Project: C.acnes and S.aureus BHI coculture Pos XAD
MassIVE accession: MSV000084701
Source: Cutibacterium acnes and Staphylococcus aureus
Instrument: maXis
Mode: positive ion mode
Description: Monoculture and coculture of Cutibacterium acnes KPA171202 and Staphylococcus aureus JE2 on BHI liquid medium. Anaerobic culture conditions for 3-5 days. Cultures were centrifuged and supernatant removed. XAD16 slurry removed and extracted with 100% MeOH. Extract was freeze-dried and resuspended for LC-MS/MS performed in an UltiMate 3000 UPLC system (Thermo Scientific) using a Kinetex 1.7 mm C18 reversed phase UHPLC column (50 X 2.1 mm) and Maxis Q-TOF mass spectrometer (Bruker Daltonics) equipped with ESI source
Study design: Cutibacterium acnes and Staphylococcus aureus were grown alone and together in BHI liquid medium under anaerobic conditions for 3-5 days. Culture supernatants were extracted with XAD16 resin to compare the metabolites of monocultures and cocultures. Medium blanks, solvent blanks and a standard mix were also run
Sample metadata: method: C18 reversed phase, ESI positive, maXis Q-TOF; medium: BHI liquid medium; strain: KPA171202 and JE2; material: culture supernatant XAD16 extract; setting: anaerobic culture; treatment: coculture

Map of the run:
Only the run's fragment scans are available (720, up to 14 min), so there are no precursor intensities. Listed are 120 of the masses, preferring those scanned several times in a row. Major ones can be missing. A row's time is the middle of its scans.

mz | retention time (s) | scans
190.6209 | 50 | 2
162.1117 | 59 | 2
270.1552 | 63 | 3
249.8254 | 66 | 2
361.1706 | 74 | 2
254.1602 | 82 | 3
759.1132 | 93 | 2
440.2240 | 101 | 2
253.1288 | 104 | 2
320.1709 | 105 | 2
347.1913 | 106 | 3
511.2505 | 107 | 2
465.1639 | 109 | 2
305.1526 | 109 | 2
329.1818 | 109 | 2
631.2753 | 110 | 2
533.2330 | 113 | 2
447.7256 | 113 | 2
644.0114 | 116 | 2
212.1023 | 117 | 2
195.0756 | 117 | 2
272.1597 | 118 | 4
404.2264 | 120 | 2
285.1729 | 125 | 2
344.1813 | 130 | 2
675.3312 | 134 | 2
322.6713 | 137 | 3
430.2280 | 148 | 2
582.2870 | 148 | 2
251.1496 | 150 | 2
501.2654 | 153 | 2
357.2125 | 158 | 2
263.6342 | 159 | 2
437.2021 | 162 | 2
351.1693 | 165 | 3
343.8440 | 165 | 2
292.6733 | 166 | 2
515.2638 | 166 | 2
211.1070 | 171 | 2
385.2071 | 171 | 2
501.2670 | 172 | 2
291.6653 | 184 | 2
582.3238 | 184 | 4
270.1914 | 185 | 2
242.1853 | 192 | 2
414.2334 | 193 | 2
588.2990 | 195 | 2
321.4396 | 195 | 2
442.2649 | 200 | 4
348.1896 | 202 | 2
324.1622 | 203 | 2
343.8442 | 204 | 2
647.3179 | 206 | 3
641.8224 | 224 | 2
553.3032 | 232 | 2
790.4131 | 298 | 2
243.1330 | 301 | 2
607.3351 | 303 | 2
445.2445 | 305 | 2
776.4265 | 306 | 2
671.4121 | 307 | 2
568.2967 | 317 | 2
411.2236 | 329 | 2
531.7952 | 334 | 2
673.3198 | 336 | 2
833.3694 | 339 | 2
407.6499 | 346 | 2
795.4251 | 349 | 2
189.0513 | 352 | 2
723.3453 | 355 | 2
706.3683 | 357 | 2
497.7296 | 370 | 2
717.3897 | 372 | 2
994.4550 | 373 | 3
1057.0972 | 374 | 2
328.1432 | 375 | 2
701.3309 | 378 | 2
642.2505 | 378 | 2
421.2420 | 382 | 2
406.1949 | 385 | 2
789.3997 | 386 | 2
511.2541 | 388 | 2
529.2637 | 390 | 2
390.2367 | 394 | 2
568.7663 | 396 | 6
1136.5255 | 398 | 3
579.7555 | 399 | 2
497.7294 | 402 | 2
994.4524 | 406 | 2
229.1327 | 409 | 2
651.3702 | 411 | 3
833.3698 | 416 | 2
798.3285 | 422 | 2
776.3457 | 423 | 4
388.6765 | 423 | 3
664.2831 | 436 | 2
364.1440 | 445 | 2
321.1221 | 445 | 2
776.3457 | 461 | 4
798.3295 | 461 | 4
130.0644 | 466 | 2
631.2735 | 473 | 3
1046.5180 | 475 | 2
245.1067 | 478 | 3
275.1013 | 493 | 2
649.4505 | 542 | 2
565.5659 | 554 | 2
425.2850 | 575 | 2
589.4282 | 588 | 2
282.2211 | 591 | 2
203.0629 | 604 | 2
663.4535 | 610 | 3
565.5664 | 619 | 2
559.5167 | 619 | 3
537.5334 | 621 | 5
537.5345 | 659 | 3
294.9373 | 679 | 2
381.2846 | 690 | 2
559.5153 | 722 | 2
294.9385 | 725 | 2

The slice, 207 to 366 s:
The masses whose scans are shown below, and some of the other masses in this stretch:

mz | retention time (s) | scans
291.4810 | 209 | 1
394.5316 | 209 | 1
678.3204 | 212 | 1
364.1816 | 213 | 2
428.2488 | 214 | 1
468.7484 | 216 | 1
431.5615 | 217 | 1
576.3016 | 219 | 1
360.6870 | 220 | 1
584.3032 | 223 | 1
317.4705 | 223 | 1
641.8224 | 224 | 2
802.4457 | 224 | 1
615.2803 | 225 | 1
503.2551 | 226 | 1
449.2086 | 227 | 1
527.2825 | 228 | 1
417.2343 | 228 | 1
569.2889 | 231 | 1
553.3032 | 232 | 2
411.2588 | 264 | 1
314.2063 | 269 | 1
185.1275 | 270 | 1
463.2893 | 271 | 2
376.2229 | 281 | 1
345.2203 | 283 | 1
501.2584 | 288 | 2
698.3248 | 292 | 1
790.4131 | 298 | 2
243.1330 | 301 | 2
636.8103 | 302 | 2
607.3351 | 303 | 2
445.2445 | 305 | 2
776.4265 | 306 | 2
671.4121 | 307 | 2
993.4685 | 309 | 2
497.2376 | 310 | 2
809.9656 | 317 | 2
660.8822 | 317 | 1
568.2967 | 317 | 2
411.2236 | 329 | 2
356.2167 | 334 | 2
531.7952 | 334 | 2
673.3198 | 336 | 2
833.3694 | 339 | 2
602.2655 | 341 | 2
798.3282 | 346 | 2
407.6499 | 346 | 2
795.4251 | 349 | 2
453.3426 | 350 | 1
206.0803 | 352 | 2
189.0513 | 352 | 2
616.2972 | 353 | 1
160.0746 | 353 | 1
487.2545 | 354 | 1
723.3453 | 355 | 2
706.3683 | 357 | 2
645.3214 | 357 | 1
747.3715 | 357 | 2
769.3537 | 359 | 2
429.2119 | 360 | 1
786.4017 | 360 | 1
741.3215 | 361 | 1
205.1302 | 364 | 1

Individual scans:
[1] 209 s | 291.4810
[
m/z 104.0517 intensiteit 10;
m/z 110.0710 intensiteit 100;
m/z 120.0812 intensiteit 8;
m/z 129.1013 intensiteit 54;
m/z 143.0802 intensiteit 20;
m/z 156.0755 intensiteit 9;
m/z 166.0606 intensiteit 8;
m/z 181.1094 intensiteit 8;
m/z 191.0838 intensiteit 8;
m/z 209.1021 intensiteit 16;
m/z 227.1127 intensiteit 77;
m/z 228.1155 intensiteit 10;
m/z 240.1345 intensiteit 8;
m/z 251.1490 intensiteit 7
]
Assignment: No formula scored well. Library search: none.

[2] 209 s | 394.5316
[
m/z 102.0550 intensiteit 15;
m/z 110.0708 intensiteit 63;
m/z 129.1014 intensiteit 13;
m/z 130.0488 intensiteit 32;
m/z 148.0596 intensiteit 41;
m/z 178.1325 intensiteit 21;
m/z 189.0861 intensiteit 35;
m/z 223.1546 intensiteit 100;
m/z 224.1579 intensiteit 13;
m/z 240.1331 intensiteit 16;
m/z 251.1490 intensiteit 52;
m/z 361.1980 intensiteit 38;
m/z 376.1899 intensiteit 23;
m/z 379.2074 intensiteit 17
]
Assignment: Small ions: 130.0488 C5H8NO3+, 102.0550 C4H8NO2+. No formula scored well. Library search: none.

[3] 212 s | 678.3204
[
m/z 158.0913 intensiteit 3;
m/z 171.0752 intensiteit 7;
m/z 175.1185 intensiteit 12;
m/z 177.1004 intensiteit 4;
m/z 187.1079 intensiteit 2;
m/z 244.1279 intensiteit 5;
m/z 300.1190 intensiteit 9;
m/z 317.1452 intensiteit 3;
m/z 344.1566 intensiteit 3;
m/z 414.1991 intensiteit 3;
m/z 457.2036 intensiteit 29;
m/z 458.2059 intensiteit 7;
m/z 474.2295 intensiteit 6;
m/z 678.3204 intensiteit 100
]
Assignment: Small ions: 171.0752 C7H11N2O3+, 158.0913 C6H12N3O2+. No formula scored well. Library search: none.

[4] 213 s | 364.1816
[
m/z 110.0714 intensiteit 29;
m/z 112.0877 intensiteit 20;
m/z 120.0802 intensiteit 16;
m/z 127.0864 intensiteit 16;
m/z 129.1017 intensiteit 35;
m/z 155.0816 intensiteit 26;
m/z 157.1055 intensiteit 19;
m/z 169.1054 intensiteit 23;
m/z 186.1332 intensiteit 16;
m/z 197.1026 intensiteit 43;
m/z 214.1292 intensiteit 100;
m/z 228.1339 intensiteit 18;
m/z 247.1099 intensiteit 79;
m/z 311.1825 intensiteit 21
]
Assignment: Small ions: 120.0802 C8H10N+. Often a marker: 120.0802 (phenylalanine immonium); isomers are possible. No formula scored well. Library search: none.

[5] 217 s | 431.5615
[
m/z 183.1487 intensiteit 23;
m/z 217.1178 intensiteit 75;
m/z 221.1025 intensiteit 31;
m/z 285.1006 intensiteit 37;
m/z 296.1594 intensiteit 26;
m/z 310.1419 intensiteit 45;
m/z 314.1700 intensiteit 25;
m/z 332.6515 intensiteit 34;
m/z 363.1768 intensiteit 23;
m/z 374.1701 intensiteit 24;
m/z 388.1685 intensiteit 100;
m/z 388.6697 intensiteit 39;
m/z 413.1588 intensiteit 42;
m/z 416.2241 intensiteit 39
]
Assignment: No formula scored well. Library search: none.

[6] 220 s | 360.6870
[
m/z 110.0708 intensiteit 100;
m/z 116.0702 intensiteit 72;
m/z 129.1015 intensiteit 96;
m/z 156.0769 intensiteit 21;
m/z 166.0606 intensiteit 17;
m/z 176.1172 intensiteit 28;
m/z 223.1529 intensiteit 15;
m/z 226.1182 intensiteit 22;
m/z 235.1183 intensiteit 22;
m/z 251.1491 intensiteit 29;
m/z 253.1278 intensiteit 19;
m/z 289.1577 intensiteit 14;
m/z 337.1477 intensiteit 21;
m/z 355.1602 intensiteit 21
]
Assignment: Small ions: 116.0702 C5H10NO2+. No formula scored well. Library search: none.

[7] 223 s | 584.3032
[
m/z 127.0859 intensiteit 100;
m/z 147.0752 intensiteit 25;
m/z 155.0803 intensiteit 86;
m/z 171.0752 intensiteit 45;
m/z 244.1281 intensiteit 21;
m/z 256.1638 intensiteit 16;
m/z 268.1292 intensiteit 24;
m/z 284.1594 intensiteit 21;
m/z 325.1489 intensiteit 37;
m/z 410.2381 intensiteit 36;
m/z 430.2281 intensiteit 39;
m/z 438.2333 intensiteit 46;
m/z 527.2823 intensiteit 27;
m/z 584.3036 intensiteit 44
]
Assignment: Likely formula C25H41N7O9 ([M+H]+, ion C25H42N7O9+).
Assigned peaks:
  m/z 127.0859 C6H11N2O+
  m/z 147.0752 C5H11N2O3+
  m/z 155.0803 C7H11N2O2+
  m/z 171.0752 C7H11N2O3+
  m/z 244.1281 C10H18N3O4+
  m/z 256.1638 C12H22N3O3+
  m/z 430.2281 C18H32N5O7+
  m/z 438.2333 C20H32N5O6+
  m/z 527.2823 C23H39N6O8+ loss of C2H3NO
  m/z 584.3036 C25H42N7O9+ precursor

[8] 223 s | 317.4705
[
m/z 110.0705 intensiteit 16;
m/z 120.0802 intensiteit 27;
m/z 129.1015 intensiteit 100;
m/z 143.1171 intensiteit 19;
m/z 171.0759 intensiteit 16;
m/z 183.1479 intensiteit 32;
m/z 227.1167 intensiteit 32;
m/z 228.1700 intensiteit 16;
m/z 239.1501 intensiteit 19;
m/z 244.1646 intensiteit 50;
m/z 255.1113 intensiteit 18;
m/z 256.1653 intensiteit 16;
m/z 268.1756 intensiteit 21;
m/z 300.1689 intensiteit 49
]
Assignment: Small ions: 110.0705 C5H8N3+. Often a marker: 110.0705 (histidine immonium); isomers are possible. No formula scored well. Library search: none.

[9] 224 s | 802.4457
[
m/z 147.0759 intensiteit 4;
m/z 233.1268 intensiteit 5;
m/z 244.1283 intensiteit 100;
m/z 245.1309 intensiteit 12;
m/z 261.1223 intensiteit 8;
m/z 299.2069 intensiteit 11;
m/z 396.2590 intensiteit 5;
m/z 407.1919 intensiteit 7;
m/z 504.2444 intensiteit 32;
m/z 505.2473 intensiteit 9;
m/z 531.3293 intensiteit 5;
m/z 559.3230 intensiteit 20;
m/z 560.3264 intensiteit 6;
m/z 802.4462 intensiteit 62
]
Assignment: [M+H]+ of C38H59N9O10; a weak lead is CC(NC(=O)C(N)CCCCN)C(=O)NC(C(=O)N1CCCC1C(=O)NC(Cc1ccc(O)cc1)C(=O)N1CCCC1C(=O)NC(CCC(N)=O)C(=O)O)C(C)C or something close to it.
Assigned peaks:
  m/z 147.0759 C5H11N2O3+
  m/z 233.1268 C13H17N2O2+
  m/z 261.1223 C14H17N2O3+
  m/z 299.2069 C14H27N4O3+
  m/z 802.4462 C38H60N9O10+ precursor

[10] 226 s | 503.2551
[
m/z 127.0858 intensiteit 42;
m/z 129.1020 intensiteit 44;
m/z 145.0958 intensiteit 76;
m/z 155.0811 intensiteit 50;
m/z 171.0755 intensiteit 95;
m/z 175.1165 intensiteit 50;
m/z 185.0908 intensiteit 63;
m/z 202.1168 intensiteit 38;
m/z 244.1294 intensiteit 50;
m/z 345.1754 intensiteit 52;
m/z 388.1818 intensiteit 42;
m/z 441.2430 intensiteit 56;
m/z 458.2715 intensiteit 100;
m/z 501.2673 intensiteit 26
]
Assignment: Small ions: 171.0755 C7H11N2O3+, 145.0958 C6H13N2O2+. No formula scored well. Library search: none.

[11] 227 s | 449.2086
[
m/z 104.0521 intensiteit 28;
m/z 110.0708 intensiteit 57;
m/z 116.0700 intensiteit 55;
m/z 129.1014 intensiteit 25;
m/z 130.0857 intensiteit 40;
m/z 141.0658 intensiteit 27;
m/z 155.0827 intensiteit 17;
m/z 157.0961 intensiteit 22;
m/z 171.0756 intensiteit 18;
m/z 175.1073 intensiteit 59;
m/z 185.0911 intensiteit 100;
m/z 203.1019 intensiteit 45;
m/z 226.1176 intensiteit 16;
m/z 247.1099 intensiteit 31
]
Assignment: [M+H]+ of C18H32N4O7S; a weak lead is CSCCC(NC(=O)C(NC(=O)C(N)C(C)O)C(C)O)C(=O)N1CCCC1C(=O)O or something close to it.
Assigned peaks:
  m/z 104.0521 C4H10NS+
  m/z 110.0708 C5H8N3+
  m/z 116.0700 C5H10NO2+
  m/z 129.1014 C6H13N2O+
  m/z 130.0857 C6H12NO2+
  m/z 141.0658 C6H9N2O2+
  m/z 157.0961 C7H13N2O2+
  m/z 171.0756 C7H11N2O3+
  m/z 175.1073 C7H15N2O3+
  m/z 185.0911 C8H13N2O3+
  m/z 203.1019 C8H15N2O4+
  m/z 226.1176 C10H16N3O3+
  m/z 247.1099 C10H19N2O3S+

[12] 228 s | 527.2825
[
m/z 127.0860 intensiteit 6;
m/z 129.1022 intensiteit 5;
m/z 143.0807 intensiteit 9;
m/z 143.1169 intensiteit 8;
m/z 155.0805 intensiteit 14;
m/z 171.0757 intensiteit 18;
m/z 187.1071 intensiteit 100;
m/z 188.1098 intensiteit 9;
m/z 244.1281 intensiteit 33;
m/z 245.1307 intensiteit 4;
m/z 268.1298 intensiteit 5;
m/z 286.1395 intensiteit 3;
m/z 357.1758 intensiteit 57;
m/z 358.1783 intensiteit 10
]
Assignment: Likely formula C23H38N6O8 ([M+H]+, ion C23H39N6O8+).
Assigned peaks:
  m/z 127.0860 C6H11N2O+
  m/z 129.1022 C6H13N2O+
  m/z 143.0807 C6H11N2O2+
  m/z 143.1169 C7H15N2O+
  m/z 155.0805 C7H11N2O2+
  m/z 171.0757 C7H11N2O3+
  m/z 187.1071 C8H15N2O3+
  m/z 244.1281 C10H18N3O4+
  m/z 357.1758 C15H25N4O6+

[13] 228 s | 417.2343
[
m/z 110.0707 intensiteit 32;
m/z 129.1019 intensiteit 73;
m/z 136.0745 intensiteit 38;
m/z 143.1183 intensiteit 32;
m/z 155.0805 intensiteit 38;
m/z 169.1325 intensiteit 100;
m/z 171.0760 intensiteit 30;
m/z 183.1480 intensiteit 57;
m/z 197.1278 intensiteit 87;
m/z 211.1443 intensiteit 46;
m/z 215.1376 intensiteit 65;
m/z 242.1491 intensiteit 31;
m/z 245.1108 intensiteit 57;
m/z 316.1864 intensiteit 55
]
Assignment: Small ions: 143.1183 C7H15N2O+, 110.0707 C5H8N3+. Often a marker: 110.0707 (histidine immonium); isomers are possible. No formula scored well. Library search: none.

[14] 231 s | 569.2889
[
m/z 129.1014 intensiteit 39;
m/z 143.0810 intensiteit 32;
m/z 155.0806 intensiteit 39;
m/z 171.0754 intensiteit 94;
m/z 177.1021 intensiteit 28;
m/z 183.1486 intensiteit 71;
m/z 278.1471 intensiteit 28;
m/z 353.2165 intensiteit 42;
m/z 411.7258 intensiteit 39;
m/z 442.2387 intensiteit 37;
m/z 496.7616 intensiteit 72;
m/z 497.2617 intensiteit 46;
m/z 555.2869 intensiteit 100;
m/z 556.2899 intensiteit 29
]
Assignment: Small ions: 171.0754 C7H11N2O3+, 143.0810 C6H11N2O2+. No formula scored well. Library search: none.

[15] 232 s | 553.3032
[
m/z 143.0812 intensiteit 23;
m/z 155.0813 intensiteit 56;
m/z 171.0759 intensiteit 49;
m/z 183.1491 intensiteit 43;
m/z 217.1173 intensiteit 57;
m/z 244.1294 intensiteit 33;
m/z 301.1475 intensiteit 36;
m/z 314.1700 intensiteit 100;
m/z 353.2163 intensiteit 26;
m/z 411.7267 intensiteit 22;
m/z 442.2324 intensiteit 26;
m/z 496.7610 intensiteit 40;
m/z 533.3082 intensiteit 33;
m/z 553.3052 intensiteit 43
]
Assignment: Tentative composition C30H41N4O6+. This spectrum alone may not be enough to confirm it.
Assigned peaks:
  m/z 143.0812 C6H11N2O2+
  m/z 155.0813 C7H11N2O2+
  m/z 171.0759 C7H11N2O3+
  m/z 183.1491 C10H19N2O+
  m/z 217.1173 C9H17N2O4+
  m/z 244.1294 C10H18N3O4+
  m/z 314.1700 C14H24N3O5+
  m/z 353.2163 C17H29N4O4+
  m/z 442.2324 C24H32N3O5+
  m/z 553.3052 C30H41N4O6+ precursor

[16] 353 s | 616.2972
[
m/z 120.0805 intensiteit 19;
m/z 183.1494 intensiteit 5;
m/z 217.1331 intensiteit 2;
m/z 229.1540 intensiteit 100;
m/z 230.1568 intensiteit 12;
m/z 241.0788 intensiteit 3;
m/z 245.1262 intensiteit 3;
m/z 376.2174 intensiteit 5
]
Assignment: Likely formula C30H41N5O9 ([M+H]+, ion C30H42N5O9+).
Structure candidates for C30H41N5O9 [M+H]+, most likely first:
  CCC(C)C(NC(=O)C1CCCN1C(=O)C(Cc1ccccc1)NC(=O)C(CCC(=O)O)NC(=O)C1CCC(=O)N1)C(=O)O (in silico), p=0.07
  CC(C)CC(NC(=O)C1CCCN1C(=O)C(Cc1ccccc1)NC(=O)C(CCC(=O)O)NC(=O)C1CCC(=O)N1)C(=O)O (in silico), p=0.04
  none of these, p=0.89
Assigned peaks:
  m/z 120.0805 C8H10N+
  m/z 183.1494 C10H19N2O+
  m/z 229.1540 C11H21N2O3+
  m/z 376.2174 C15H30N5O6+

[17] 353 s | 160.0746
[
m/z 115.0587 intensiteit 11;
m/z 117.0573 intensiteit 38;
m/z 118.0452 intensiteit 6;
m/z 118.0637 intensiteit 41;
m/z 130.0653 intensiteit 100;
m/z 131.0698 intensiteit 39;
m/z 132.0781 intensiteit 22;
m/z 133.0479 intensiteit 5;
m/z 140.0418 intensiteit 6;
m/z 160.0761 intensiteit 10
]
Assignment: Likely Indole-3-acetaldehyde, O=CCc1c[nH]c2ccccc12 or a close isomer (C10H9NO, [M+H]+).
Structure candidates for C10H9NO [M+H]+, most likely first:
  Indole-3-acetaldehyde, O=CCc1c[nH]c2ccccc12, p=0.37
  none of these, p=0.63
Assigned peaks:
  m/z 117.0573 C8H7N+•
  m/z 118.0637 C8H8N+ loss of C2H2O
  m/z 130.0653 C9H8N+ loss of CH2O
  m/z 160.0761 C10H10NO+ precursor

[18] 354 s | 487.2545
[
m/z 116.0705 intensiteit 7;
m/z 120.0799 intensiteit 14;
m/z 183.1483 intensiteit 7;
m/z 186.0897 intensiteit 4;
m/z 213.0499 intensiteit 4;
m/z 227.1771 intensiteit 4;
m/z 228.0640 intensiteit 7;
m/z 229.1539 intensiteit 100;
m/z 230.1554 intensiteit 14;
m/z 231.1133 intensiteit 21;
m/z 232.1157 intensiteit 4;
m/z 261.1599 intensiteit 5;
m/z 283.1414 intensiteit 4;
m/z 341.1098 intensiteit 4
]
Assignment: Likely formula C25H34N4O6 ([M+H]+, ion C25H35N4O6+).
Structure candidates for C25H34N4O6 [M+H]+, most likely first:
  CC(C)CC(NC(=O)C1CCCN1C(=O)C(Cc1ccccc1)NC(=O)C1CCC(=O)N1)C(=O)O (in silico), p=0.08
  CCC(C)C(NC(=O)C1CCCN1C(=O)C(Cc1ccccc1)NC(=O)C1CCC(=O)N1)C(=O)O (in silico), p=0.08
  none of these, p=0.84
Assigned peaks:
  m/z 116.0705 C5H10NO2+
  m/z 120.0799 C8H10N+
  m/z 183.1483 C10H19N2O+
  m/z 228.0640 C13H10NO3+
  m/z 229.1539 C11H21N2O3+
  m/z 231.1133 C13H15N2O2+
  m/z 261.1599 C15H21N2O2+

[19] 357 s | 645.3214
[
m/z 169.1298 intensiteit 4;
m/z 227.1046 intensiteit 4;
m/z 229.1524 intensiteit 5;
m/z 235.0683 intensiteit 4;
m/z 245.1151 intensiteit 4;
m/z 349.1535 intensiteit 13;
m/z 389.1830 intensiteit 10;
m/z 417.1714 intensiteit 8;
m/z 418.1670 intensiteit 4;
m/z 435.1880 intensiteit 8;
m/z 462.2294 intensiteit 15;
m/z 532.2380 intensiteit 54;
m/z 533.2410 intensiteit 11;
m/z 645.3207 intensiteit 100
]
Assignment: Likely formula C29H46N6O9 ([M+Na]+, ion C29H46N6NaO9+).
Assigned peaks:
  m/z 169.1298 C7H18N2NaO+
  m/z 418.1670 C17H25N5NaO6+
  m/z 462.2294 C20H33N5NaO6+
  m/z 645.3207 C29H46N6NaO9+ precursor

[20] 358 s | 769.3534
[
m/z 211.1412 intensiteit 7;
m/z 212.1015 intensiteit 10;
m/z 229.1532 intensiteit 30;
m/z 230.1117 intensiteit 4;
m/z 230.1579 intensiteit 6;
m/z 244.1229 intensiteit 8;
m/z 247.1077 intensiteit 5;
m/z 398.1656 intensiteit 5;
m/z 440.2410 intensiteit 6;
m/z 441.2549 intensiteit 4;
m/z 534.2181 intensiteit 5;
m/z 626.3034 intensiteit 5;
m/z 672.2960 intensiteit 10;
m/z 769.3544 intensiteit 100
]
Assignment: Likely formula C39H50N6O9 ([M+Na]+, ion C39H50N6NaO9+). Class: Polypeptides. Another ion of the same compound would help confirm this.
Assigned peaks:
  m/z 211.1412 C9H20N2NaO2+
  m/z 212.1015 C9H14N3O3+
  m/z 229.1532 C11H21N2O3+
  m/z 244.1229 C5H18N5O6+
  m/z 672.2960 C34H43N5NaO8+ loss of C5H7NO
  m/z 769.3544 C39H50N6NaO9+ precursor

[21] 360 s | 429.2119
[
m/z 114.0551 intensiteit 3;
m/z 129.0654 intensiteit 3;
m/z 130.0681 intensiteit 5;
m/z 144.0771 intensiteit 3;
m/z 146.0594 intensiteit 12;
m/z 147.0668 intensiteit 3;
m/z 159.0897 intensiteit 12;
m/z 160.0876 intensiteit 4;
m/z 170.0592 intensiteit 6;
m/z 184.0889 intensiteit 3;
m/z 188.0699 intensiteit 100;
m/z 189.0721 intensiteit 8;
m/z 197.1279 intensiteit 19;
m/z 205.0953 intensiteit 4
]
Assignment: Likely formula C22H28N4O5 ([M+H]+, ion C22H29N4O5+).
Assigned peaks:
  m/z 146.0594 C9H8NO+
  m/z 170.0592 C11H8NO+
  m/z 188.0699 C11H10NO2+
  m/z 197.1279 C10H17N2O2+

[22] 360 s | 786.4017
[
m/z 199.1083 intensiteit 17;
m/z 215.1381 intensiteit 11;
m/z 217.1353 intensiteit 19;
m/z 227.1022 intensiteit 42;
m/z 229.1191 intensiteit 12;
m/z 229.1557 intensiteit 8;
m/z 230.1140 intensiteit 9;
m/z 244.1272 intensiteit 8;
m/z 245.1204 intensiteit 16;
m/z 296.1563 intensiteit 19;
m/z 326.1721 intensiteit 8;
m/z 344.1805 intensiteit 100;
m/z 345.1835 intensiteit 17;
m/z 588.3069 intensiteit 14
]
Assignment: Likely formula C38H55N7O11 ([M+H]+, ion C38H56N7O11+).
Assigned peaks:
  m/z 199.1083 C9H15N2O3+
  m/z 215.1381 C10H19N2O3+
  m/z 229.1191 C11H13N6+
  m/z 296.1563 C9H22N5O6+
  m/z 588.3069 C34H42N3O6+

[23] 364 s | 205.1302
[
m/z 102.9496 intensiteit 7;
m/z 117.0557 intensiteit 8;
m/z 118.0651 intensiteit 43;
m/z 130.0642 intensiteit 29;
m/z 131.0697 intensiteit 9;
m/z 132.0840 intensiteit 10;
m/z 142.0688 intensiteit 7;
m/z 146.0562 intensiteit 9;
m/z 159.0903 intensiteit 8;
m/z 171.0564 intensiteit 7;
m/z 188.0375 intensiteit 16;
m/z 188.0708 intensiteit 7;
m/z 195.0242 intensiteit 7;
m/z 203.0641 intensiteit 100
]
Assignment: No formula scored well. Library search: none.

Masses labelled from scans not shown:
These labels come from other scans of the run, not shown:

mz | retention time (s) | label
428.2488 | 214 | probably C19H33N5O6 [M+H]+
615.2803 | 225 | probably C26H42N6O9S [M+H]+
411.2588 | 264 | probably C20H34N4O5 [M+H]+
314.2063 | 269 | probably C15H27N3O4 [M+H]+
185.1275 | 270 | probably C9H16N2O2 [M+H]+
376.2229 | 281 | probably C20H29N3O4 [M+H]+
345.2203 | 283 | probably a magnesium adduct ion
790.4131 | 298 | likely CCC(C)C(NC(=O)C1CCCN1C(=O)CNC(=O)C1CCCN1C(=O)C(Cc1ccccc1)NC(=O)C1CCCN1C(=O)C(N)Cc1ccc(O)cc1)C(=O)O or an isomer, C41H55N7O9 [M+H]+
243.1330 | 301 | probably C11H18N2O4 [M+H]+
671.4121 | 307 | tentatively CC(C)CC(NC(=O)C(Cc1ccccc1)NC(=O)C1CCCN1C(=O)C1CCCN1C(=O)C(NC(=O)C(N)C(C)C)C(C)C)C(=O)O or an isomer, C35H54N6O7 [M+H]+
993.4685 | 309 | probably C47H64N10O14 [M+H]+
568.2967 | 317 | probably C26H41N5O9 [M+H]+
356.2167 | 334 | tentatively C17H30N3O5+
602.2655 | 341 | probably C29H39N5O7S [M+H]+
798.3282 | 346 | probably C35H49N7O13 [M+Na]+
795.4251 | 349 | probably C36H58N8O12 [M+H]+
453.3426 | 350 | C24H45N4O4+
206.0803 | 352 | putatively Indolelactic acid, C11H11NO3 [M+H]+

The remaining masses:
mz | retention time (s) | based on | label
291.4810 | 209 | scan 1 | unassigned
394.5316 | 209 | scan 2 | unassigned
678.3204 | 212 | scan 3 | unassigned
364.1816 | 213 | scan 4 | unassigned
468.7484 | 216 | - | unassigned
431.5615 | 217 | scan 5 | unassigned
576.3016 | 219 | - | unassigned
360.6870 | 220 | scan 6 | unassigned
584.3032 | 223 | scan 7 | probably C25H41N7O9 [M+H]+
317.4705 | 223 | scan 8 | unassigned
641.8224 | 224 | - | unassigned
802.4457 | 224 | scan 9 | tentatively CC(NC(=O)C(N)CCCCN)C(=O)NC(C(=O)N1CCCC1C(=O)NC(Cc1ccc(O)cc1)C(=O)N1CCCC1C(=O)NC(CCC(N)=O)C(=O)O)C(C)C or an isomer, C38H59N9O10 [M+H]+
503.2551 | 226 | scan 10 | unassigned
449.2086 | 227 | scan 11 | tentatively CSCCC(NC(=O)C(NC(=O)C(N)C(C)O)C(C)O)C(=O)N1CCCC1C(=O)O or an isomer, C18H32N4O7S [M+H]+
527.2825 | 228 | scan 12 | probably C23H38N6O8 [M+H]+
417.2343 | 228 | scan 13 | unassigned
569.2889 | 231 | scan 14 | unassigned
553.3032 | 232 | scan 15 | tentatively C30H41N4O6+
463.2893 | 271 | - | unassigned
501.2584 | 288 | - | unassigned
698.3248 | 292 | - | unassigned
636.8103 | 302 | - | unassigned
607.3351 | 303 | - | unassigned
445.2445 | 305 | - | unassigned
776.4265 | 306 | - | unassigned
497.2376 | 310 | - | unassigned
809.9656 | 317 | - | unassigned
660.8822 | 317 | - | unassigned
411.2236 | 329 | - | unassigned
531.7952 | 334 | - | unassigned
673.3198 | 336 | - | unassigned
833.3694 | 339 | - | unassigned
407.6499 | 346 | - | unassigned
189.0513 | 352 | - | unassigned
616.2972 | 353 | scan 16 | probably C30H41N5O9 [M+H]+
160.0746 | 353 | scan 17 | likely Indole-3-acetaldehyde or an isomer, C10H9NO [M+H]+
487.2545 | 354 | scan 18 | probably C25H34N4O6 [M+H]+
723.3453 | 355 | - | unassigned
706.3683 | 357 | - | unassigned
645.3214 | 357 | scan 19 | probably C29H46N6O9 [M+Na]+
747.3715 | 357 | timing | probably [M+H]+ of the molecule that gives 769.3537 (C39H50N6O9)
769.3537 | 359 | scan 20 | probably C39H50N6O9 [M+Na]+
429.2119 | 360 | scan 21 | probably C22H28N4O5 [M+H]+
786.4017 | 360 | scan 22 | probably C38H55N7O11 [M+H]+
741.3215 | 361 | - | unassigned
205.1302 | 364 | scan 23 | unassigned

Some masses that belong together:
- At 359 s, 2 masses probably come from one molecule, C39H50N6O9: 769.3537 [M+Na]+ and 747.3715 [M+H]+.